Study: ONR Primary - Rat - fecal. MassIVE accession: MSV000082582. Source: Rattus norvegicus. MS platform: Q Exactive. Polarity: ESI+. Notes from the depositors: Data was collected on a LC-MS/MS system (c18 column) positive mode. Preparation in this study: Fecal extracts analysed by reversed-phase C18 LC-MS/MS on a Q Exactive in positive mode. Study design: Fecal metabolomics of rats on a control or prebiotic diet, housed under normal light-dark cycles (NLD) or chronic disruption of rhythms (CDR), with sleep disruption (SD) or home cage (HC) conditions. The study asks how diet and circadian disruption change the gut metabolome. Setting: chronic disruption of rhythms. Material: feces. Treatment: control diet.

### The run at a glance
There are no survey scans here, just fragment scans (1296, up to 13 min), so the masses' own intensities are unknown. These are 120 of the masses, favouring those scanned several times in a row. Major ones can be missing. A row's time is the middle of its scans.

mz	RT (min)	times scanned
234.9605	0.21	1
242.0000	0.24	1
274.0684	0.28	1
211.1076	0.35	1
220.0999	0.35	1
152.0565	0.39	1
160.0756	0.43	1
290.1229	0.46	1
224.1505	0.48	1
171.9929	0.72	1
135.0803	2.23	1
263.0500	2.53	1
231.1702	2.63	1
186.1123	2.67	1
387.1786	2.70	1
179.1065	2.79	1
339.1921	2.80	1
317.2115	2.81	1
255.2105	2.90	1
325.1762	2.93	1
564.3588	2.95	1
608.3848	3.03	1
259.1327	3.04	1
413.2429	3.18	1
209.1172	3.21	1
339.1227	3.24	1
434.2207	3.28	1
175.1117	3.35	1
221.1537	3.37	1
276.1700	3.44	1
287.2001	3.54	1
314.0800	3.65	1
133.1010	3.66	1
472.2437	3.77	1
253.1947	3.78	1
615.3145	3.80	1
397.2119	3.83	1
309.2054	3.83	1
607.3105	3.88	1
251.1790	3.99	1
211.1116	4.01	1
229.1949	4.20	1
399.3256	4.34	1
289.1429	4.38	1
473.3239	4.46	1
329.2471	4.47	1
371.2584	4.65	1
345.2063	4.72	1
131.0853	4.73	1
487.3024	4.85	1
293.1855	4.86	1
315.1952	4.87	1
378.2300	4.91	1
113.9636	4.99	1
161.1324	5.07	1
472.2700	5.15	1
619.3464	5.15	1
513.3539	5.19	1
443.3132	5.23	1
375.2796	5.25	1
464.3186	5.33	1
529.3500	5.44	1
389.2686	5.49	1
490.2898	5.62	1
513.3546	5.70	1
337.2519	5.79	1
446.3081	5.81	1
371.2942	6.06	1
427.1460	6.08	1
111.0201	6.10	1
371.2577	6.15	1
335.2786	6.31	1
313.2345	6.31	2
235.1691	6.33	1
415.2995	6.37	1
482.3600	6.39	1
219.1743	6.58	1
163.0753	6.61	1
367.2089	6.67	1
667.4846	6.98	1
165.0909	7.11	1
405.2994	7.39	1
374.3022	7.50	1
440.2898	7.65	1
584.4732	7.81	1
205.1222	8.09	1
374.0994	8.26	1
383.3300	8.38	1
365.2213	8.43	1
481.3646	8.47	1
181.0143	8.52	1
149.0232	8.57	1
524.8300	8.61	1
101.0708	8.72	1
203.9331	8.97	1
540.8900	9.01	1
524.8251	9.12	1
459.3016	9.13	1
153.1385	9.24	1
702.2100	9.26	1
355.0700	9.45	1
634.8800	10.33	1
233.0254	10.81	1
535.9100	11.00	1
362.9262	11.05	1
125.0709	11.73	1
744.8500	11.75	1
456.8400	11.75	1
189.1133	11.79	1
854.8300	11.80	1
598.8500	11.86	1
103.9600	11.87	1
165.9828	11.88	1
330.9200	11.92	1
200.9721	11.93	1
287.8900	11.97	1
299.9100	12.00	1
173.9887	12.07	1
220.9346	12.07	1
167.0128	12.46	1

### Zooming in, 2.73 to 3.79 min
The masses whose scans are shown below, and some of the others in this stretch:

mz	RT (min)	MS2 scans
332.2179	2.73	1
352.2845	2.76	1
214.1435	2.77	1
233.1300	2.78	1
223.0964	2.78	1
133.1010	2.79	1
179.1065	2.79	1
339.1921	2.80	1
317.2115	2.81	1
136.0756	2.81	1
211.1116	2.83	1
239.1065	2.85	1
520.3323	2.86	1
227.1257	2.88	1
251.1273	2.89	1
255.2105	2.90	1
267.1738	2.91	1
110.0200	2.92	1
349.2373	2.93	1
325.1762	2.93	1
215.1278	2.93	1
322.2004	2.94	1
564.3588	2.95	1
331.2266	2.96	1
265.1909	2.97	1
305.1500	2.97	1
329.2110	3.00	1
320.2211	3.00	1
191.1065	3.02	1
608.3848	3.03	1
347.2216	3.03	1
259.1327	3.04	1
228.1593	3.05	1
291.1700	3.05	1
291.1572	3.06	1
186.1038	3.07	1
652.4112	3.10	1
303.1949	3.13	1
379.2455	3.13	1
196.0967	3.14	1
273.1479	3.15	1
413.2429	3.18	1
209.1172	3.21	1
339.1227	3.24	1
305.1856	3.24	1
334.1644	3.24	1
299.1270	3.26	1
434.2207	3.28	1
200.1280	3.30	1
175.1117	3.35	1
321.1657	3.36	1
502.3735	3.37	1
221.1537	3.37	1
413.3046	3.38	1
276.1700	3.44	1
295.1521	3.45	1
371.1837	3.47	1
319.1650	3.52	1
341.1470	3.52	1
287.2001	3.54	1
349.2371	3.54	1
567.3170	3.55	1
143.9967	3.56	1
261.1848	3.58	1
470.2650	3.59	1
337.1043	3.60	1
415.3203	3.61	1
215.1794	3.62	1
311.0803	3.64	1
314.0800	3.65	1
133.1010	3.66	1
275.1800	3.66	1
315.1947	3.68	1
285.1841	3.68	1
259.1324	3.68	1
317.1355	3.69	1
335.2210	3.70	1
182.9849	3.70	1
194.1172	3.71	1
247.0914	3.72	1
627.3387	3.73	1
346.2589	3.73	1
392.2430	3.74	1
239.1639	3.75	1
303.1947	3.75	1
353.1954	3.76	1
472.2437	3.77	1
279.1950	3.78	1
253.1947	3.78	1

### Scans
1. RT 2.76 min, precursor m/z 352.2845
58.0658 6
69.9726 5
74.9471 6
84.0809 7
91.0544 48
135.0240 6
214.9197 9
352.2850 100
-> Ion formula C21H38NO3+; adduct and structure open.
Chance of each structure for C21H34O3 [M+NH4]+:
benzyl 3-hydroxytetradecanoate, CCCCCCCCCCCC(O)CC(=O)OCc1ccccc1 0.09
3-phenylmethoxytetradecanoic acid, CCCCCCCCCCCC(CC(=O)O)OCc1ccccc1 0.04
something else 0.87
Annotated peaks:
58.0658 = C3H8N+
84.0809 = C5H10N+
91.0544 = C7H7+
352.2850 = precursor

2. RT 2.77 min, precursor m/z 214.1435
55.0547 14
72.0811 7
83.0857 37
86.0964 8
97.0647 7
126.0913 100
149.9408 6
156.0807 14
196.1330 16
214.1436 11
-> Ion formula C11H20NO3+; adduct and structure open.
Annotated peaks:
55.0547 = C4H7+ (C7H13NO3 lost)
72.0811 = C4H10N+ (C7H10O3 lost)
83.0857 = C6H11+ (C5H9NO3 lost)
86.0964 = C5H12N+ (C6H8O3 lost)
97.0647 = C6H9O+ (C5H11NO2 lost)
126.0913 = C7H12NO+ (C4H8O2 lost)
196.1330 = C11H18NO2+ (H2O lost)
214.1436 = precursor

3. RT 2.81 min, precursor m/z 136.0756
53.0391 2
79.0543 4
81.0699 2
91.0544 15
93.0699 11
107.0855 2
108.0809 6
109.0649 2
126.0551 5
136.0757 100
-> Ion formula C8H10NO+; adduct and structure open.
Annotated peaks:
53.0391 = C4H5+ (C4H5NO lost)
79.0543 = C6H7+ (C2H3NO lost)
81.0699 = C6H9+ (C2HNO lost)
91.0544 = C7H7+ (CH3NO lost)
93.0699 = C7H9+ (HNCO lost)
108.0809 = C7H10N+ (CO lost)
109.0649 = C7H9O+ (HCN lost)
136.0757 = precursor

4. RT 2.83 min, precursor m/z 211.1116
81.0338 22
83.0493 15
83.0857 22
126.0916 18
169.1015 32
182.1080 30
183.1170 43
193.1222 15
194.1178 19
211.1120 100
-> Ion formula C15H15O+; adduct and structure open.
Annotated peaks:
81.0338 = C5H5O+ (C10H10 lost)
83.0493 = C5H7O+ (C10H8 lost)
169.1015 = C13H13+ (C2H2O lost)
183.1170 = C14H15+ (CO lost)
211.1120 = precursor

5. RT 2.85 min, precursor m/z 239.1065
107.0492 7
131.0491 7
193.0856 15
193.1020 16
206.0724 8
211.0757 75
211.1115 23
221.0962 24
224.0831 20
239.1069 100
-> Ion formula C16H15O2+; adduct and structure open.
Annotated peaks:
107.0492 = C7H7O+ (C9H8O lost)
131.0491 = C9H7O+ (C7H8O lost)
193.1020 = C15H13+ (CH2O2 lost)
206.0724 = C15H10O+•
211.0757 = C14H11O2+ (C2H4 lost)
211.1115 = C15H15O+ (CO lost)
221.0962 = C16H13O+ (H2O lost)
224.0831 = C15H12O2+•
239.1069 = precursor

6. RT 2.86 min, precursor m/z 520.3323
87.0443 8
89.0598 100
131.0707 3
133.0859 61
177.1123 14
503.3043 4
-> Putatively undecaethylene glycol (C22H46O12, [M+NH4]+): OCCOCCOCCOCCOCCOCCOCCOCCOCCOCCOCCO.
Annotated peaks:
87.0443 = C4H7O2+
89.0598 = C4H9O2+ (piece *CCOCCO)
131.0707 = C6H11O3+
133.0859 = C6H13O3+ (piece *CCOCCOCCO)
177.1123 = C8H17O4+ (piece *CCOCCOCCOCCO)

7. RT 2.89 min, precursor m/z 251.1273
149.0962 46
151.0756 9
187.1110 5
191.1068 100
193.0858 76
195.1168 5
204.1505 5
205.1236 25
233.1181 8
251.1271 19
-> Likely formula C14H18O4 ([M+H]+, ion C14H19O4+).
Annotated peaks:
149.0962 = C10H13O+ (C4H6O3 lost)
151.0756 = C9H11O2+ (C5H8O2 lost)
187.1110 = C13H15O+ (CH2O2 + H2O lost)
191.1068 = C12H15O2+ (C2H4O2 lost)
193.0858 = C11H13O3+ (C3H6O lost)
233.1181 = C14H17O3+ (H2O lost)
251.1271 = precursor

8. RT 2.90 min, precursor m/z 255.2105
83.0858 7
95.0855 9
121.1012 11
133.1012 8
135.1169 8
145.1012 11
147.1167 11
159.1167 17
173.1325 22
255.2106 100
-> Ion formula C19H27+; adduct and structure open. Likely class: Steroids and steroid derivatives.
Annotated peaks:
83.0858 = C6H11+ (C13H16 lost)
95.0855 = C7H11+ (C12H16 lost)
121.1012 = C9H13+ (C10H14 lost)
133.1012 = C10H13+ (C9H14 lost)
135.1169 = C10H15+ (C9H12 lost)
145.1012 = C11H13+ (C8H14 lost)
147.1167 = C11H15+ (C8H12 lost)
159.1167 = C12H15+ (C7H12 lost)
173.1325 = C13H17+ (C6H10 lost)
255.2106 = precursor

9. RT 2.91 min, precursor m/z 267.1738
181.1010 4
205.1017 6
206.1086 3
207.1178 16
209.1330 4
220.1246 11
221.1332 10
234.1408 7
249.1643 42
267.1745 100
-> Ion formula C19H23O+; adduct and structure open.
Annotated peaks:
181.1010 = C14H13+ (C5H10O lost)
205.1017 = C16H13+
207.1178 = C16H15+ (C3H8O lost)
209.1330 = C16H17+ (C3H6O lost)
220.1246 = C17H16+•
221.1332 = C17H17+ (C2H6O lost)
234.1408 = C18H18+•
249.1643 = C19H21+ (H2O lost)
267.1745 = precursor

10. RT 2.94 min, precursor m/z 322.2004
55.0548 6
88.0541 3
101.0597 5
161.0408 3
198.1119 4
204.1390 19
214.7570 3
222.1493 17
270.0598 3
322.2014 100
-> Ion formula C18H28NO4+; adduct and structure open.
Annotated peaks:
55.0548 = C4H7+
101.0597 = C5H9O2+
198.1119 = C10H16NO3+ (C8H12O lost)
204.1390 = C13H18NO+ (C5H10O3 lost)
222.1493 = C13H20NO2+ (C5H8O2 lost)
322.2014 = precursor

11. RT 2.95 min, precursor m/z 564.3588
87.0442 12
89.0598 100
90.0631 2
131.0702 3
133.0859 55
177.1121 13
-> Putatively dodecaethylene glycol (C24H50O13, [M+NH4]+): OCCOCCOCCOCCOCCOCCOCCOCCOCCOCCOCCOCCO.
Annotated peaks:
87.0442 = C4H7O2+
89.0598 = C4H9O2+ (piece *CCOCCO)
131.0702 = C6H11O3+
133.0859 = C6H13O3+ (piece *CCOCCOCCO)
177.1121 = C8H17O4+ (piece *CCOCCOCCOCCO)

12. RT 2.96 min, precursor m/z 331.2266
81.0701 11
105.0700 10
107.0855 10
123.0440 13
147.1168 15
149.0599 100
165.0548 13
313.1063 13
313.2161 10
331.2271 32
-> Ion formula C21H31O3+; adduct and structure open.
Annotated peaks:
81.0701 = C6H9+
105.0700 = C8H9+
107.0855 = C8H11+
123.0440 = C7H7O2+
147.1168 = C11H15+ (C10H16O3 lost)
149.0599 = C9H9O2+ (C12H22O lost)
165.0548 = C9H9O3+ (C12H22 lost)
313.2161 = C21H29O2+ (H2O lost)
331.2271 = precursor

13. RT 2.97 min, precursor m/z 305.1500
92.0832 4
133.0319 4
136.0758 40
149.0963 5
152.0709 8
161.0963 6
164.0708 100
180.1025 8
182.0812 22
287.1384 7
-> Ion formula C16H21N2O4+; adduct and structure open. Likely class: Pyridines and derivatives.
Annotated peaks:
136.0758 = C8H10NO+ (C8H11NO3 lost)
149.0963 = C10H13O+ (C6H8N2O3 lost)
152.0709 = C8H10NO2+ (C8H11NO2 lost)
161.0963 = C11H13O+ (C5H8N2O3 lost)
164.0708 = C9H10NO2+ (C7H11NO2 lost)
180.1025 = C10H14NO2+ (C6H7NO2 lost)
182.0812 = C9H12NO3+ (C7H9NO lost)
287.1384 = C16H19N2O3+ (H2O lost)

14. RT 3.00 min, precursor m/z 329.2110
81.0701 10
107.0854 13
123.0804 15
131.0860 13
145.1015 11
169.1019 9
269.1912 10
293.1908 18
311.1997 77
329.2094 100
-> Ion formula C21H29O3+; adduct and structure open.
Annotated peaks:
81.0701 = C6H9+
107.0854 = C8H11+
123.0804 = C8H11O+
131.0860 = C10H11+ (C11H18O3 lost)
145.1015 = C11H13+ (C10H16O3 lost)
169.1019 = C13H13+ (C8H16O3 lost)
293.1908 = C21H25O+ (2 H2O lost)
311.1997 = C21H27O2+ (H2O lost)
329.2094 = precursor

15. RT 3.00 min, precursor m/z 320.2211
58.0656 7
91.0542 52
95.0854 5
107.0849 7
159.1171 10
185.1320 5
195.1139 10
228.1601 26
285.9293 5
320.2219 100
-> Ion formula C19H30NO3+; adduct and structure open.
Annotated peaks:
58.0656 = C3H8N+
91.0542 = C7H7+
95.0854 = C7H11+
107.0849 = C8H11+
159.1171 = C12H15+ (C7H15NO3 lost)
185.1320 = C14H17+ (C5H13NO3 lost)
228.1601 = C12H22NO3+ (C7H8 lost)
320.2219 = precursor

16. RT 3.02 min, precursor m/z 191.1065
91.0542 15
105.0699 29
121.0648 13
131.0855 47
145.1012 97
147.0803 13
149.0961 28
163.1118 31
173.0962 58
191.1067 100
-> Ion formula C12H15O2+; adduct and structure open.
Annotated peaks:
91.0542 = C7H7+ (C5H8O2 lost)
105.0699 = C8H9+ (C4H6O2 lost)
121.0648 = C8H9O+ (C4H6O lost)
131.0855 = C10H11+ (C2H4O2 lost)
145.1012 = C11H13+ (CH2O2 lost)
147.0803 = C10H11O+ (C2H4O lost)
149.0961 = C10H13O+ (C2H2O lost)
163.1118 = C11H15O+ (CO lost)
173.0962 = C12H13O+ (H2O lost)
191.1067 = precursor

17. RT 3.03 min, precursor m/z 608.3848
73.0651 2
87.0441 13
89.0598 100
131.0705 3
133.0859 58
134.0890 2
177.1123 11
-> Tentative: HO-PEG13-OH (C26H54O14, [M+NH4]+), OCCOCCOCCOCCOCCOCCOCCOCCOCCOCCOCCOCCOCCO, or a close isomer.
Annotated peaks:
73.0651 = C4H9O+
87.0441 = C4H7O2+
89.0598 = C4H9O2+
133.0859 = C6H13O3+
177.1123 = C8H17O4+

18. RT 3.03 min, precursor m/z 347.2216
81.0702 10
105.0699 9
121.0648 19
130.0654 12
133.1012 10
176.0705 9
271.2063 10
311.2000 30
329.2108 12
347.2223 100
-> Ion formula C21H31O4+; adduct and structure open.
Annotated peaks:
81.0702 = C6H9+
105.0699 = C8H9+
121.0648 = C8H9O+
133.1012 = C10H13+
271.2063 = C19H27O+ (C2H4O3 lost)
311.2000 = C21H27O2+ (2 H2O lost)
329.2108 = C21H29O3+ (H2O lost)
347.2223 = precursor

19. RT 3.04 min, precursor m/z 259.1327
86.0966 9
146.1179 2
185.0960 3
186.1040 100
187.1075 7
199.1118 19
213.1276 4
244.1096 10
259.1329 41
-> Ion formula C16H19O3+; adduct and structure open.
Annotated peaks:
186.1040 = C13H14O+•
199.1118 = C14H15O+ (C2H4O2 lost)
259.1329 = precursor

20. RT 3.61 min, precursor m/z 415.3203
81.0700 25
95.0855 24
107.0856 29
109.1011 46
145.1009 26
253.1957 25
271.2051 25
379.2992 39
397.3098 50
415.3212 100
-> Level 3: related to the [M+H]+ ion of 24-oxocholesterol (LMST01010133), CC(C)C(=O)CCC(C)C1CCC2C3CC=C4CC(O)CCC4(C)C3CCC12C, with +O -H2 (+13.9793 Da). Ion C27H43O3+, neutral C27H42O3. Treat the relationship as a lead only.
Annotated peaks:
81.0700 = C6H9+
95.0855 = C7H11+
107.0856 = C8H11+
109.1011 = C8H13+
145.1009 = C11H13+
253.1957 = C19H25+ (C8H18O3 lost)
271.2051 = C19H27O+ (C8H16O2 lost)
379.2992 = C27H39O+ (2 H2O lost)
397.3098 = C27H41O2+ (H2O lost)
415.3212 = precursor

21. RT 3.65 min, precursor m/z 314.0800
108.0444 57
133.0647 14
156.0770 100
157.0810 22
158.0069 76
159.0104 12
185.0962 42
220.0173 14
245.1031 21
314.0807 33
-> Fragments with one fitting formula: 156.0770 C6H10N3O2+, 108.0444 C6H6NO+.

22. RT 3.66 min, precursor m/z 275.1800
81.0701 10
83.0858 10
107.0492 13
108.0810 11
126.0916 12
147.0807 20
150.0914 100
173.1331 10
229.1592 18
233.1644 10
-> Fragments with one fitting formula: 126.0916 C7H12NO+, 83.0858 C6H11+, 81.0701 C6H9+.

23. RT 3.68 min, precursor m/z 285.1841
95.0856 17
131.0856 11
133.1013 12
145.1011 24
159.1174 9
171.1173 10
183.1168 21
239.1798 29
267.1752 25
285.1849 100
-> Ion formula C19H25O2+; adduct and structure open.
Annotated peaks:
95.0856 = C7H11+ (C12H14O2 lost)
131.0856 = C10H11+ (C9H14O2 lost)
133.1013 = C10H13+ (C9H12O2 lost)
145.1011 = C11H13+ (C8H12O2 lost)
159.1174 = C12H15+ (C7H10O2 lost)
171.1173 = C13H15+ (C6H10O2 lost)
183.1168 = C14H15+ (C5H10O2 lost)
239.1798 = C18H23+ (CH2O2 lost)
267.1752 = C19H23O+ (H2O lost)
285.1849 = precursor

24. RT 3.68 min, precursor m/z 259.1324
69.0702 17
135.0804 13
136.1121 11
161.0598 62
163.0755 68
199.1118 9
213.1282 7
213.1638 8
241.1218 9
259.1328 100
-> Ion formula C16H19O3+; adduct and structure open.
Annotated peaks:
69.0702 = C5H9+ (C11H10O3 lost)
135.0804 = C9H11O+ (C7H8O2 lost)
161.0598 = C10H9O2+ (C6H10O lost)
163.0755 = C10H11O2+ (C6H8O lost)
199.1118 = C14H15O+ (C2H4O2 lost)
213.1282 = C15H17O+ (CH2O2 lost)
241.1218 = C16H17O2+ (H2O lost)
259.1328 = precursor

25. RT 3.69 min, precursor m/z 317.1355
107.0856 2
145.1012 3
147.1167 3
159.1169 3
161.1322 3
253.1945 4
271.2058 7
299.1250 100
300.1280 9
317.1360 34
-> Likely formula C16H22O5 ([M+Na]+, ion C16H22NaO5+).
Annotated peaks:
299.1250 = C16H20NaO4+ (H2O lost)
317.1360 = precursor

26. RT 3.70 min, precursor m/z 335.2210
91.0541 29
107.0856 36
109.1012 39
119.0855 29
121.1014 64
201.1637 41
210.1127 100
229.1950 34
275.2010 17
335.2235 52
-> Likely formula C20H30O4 ([M+H]+, ion C20H31O4+).
Chance of each structure for C20H30O4 [M+H]+:
CC1(C(=O)O)CCCC2(C)C3CCC4CC3(CCC12)CC4C(=O)O 0.09
Agathic acid, C=C1CCC2C(C)(C(=O)O)CCCC2(C)C1CCC(C)=CC(=O)O 0.07
C=C1C(O)C23CCC4C(C)(C(=O)O)CCCC4(C)C2CCC1(O)C3 0.03
something else 0.81
Annotated peaks:
91.0541 = C7H7+
107.0856 = C8H11+
109.1012 = C8H13+
119.0855 = C9H11+
121.1014 = C9H13+
201.1637 = C15H21+ (C5H10O4 lost)
229.1950 = C17H25+ (C3H6O4 lost)
275.2010 = C18H27O2+ (C2H4O2 lost)
335.2235 = precursor

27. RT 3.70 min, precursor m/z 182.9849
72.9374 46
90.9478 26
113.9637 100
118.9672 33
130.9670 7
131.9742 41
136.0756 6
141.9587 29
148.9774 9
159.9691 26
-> Likely inorganic or metal-containing ion.

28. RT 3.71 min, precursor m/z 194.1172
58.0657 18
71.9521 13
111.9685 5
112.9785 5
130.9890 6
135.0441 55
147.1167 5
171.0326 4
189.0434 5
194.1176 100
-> Likely formula C11H16NO2 ([M]+, ion C11H16NO2+).
Chance of each structure for C11H16NO2 [M]+:
(4-carboxyphenyl)methyl-trimethylazanium, C[N+](C)(C)Cc1ccc(C(=O)O)cc1 0.48
(3-carboxyphenyl)methyl-trimethylazanium, C[N+](C)(C)Cc1cccc(C(=O)O)c1 0.03
something else 0.49
Annotated peaks:
58.0657 = C3H8N+ (C8H8O2 lost)
135.0441 = C8H7O2+ (C3H9N lost)
194.1176 = precursor

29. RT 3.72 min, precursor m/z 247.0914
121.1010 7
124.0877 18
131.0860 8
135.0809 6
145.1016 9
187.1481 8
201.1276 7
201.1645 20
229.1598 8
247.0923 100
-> Fragments with one fitting formula: 145.1016 C11H13+, 135.0809 C9H11O+, 131.0860 C10H11+, 121.1010 C9H13+.

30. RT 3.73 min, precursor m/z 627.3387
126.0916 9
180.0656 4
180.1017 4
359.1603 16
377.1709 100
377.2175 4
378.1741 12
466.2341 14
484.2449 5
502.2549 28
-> Ion formula probably C33H47N4O8+.
Annotated peaks:
126.0916 = C7H12NO+
180.1017 = C10H14NO2+
359.1603 = C19H23N2O5+
377.1709 = C19H25N2O6+
466.2341 = C26H32N3O5+ (C7H15NO3 lost)
484.2449 = C26H34N3O6+ (C7H13NO2 lost)
502.2549 = C26H36N3O7+ (C7H11NO lost)

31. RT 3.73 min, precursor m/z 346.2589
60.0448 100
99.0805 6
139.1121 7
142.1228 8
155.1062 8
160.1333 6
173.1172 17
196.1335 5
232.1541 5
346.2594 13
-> Ion formula probably C18H36NO5+. This scan alone may not settle the call.
Annotated peaks:
60.0448 = C2H6NO+
99.0805 = C6H11O+
139.1121 = C9H15O+
142.1228 = C8H16NO+
155.1062 = C9H15O2+ (C9H21NO3 lost)
160.1333 = C8H18NO2+ (C10H18O3 lost)
173.1172 = C9H17O3+ (C9H19NO2 lost)
232.1541 = C11H22NO4+ (C7H14O lost)
346.2594 = precursor

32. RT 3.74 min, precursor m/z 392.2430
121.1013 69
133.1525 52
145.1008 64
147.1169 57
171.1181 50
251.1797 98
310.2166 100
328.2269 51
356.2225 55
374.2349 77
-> Ion formula probably C22H34NO5+.
Chance of each structure for C22H33NO5 [M+H]+:
Nileprost, CCCCC(C)C(O)C=CC1C(O)CC2OC(=C(C#N)CCCC(=O)O)CC21 0.10
something else 0.90
Annotated peaks:
121.1013 = C9H13+
145.1008 = C11H13+
147.1169 = C11H15+
251.1797 = C19H23+
310.2166 = C21H28NO+
328.2269 = C21H30NO2+ (CH2O2 + H2O lost)
356.2225 = C22H30NO3+ (2 H2O lost)

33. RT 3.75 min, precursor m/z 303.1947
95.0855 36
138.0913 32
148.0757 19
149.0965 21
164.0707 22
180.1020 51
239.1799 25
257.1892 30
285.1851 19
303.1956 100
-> Precursor loses H2O to 285.1851, CH2O2 to 257.1892, CH2O2 + H2O to 239.1799. Fragments with one fitting formula: 149.0965 C10H13O+, 138.0913 C8H12NO+, 95.0855 C7H11+.

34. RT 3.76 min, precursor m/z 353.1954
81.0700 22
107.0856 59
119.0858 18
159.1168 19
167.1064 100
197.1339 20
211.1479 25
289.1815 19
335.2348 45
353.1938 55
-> Ion formula probably C19H29O6+. This ion alone may not settle the call.
Annotated peaks:
81.0700 = C6H9+
107.0856 = C8H11+
119.0858 = C9H11+
159.1168 = C12H15+ (C7H14O6 lost)
167.1064 = C10H15O2+ (C9H14O4 lost)
211.1479 = C16H19+
353.1938 = precursor

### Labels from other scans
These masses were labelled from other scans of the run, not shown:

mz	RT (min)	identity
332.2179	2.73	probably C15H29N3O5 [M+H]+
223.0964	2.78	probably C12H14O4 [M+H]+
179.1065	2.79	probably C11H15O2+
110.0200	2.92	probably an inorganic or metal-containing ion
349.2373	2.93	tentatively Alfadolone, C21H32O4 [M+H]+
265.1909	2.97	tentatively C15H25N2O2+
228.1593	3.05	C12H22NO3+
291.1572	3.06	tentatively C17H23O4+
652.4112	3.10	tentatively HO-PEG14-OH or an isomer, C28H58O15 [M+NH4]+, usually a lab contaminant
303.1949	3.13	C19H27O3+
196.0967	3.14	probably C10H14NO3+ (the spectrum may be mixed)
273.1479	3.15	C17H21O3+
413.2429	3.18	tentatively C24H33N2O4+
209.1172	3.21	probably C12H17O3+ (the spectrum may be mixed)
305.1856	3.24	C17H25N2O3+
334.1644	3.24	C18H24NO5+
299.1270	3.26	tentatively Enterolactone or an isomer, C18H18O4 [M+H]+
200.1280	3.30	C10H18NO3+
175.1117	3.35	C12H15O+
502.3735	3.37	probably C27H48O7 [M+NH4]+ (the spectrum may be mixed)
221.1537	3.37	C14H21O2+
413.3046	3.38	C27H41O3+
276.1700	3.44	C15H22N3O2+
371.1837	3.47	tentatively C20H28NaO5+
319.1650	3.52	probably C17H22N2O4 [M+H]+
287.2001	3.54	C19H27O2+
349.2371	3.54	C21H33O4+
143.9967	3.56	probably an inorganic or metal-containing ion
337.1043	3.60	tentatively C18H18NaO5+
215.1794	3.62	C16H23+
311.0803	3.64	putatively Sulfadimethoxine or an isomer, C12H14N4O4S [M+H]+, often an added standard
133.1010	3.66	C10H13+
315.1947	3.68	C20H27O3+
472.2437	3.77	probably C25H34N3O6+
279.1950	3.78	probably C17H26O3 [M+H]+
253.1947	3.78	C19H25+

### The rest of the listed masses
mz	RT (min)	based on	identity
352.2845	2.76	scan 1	C21H38NO3+
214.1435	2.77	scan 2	C11H20NO3+
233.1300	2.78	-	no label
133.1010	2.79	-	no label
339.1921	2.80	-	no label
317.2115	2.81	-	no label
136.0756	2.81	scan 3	C8H10NO+
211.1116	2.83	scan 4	C15H15O+
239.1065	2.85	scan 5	C16H15O2+
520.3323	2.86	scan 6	putatively undecaethylene glycol, C22H46O12 [M+NH4]+, usually a lab contaminant
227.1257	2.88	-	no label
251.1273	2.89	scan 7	probably C14H18O4 [M+H]+
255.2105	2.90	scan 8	C19H27+
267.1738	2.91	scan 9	C19H23O+
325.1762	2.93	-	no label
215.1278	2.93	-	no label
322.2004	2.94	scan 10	C18H28NO4+
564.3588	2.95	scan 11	putatively dodecaethylene glycol, C24H50O13 [M+NH4]+, usually a lab contaminant
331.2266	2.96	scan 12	C21H31O3+
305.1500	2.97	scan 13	C16H21N2O4+
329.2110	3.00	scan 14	C21H29O3+
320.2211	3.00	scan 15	C19H30NO3+
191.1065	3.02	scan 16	C12H15O2+
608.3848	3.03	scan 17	tentatively HO-PEG13-OH or an isomer, C26H54O14 [M+NH4]+, usually a lab contaminant
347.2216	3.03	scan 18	C21H31O4+
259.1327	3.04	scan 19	C16H19O3+
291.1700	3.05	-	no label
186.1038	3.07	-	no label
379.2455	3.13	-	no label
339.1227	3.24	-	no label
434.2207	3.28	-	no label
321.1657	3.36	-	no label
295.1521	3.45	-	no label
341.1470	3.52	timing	probably [M+Na]+ of the molecule that gives 319.1650 (C17H22N2O4)
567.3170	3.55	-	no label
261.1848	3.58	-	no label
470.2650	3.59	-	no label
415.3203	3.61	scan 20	probably C27H42O3 [M+H]+
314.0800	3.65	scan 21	no label
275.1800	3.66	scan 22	no label
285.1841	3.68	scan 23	C19H25O2+
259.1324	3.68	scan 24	C16H19O3+
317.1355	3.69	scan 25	probably C16H22O5 [M+Na]+
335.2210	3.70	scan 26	probably C20H30O4 [M+H]+
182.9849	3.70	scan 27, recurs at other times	probably an inorganic or metal-containing ion (perhaps background, or a peak's tail)
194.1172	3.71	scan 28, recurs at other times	probably C11H16NO2 [M]+ (perhaps background, or a peak's tail)
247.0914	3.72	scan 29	no label
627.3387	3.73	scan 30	tentatively C33H47N4O8+
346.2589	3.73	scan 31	tentatively C18H36NO5+
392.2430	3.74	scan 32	tentatively C22H34NO5+
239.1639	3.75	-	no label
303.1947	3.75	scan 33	no label
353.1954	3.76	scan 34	tentatively C19H29O6+

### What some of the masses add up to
- At 3.52 min, 2 masses probably come from one molecule, C17H22N2O4: 319.1650 [M+H]+ and 341.1470 [M+Na]+.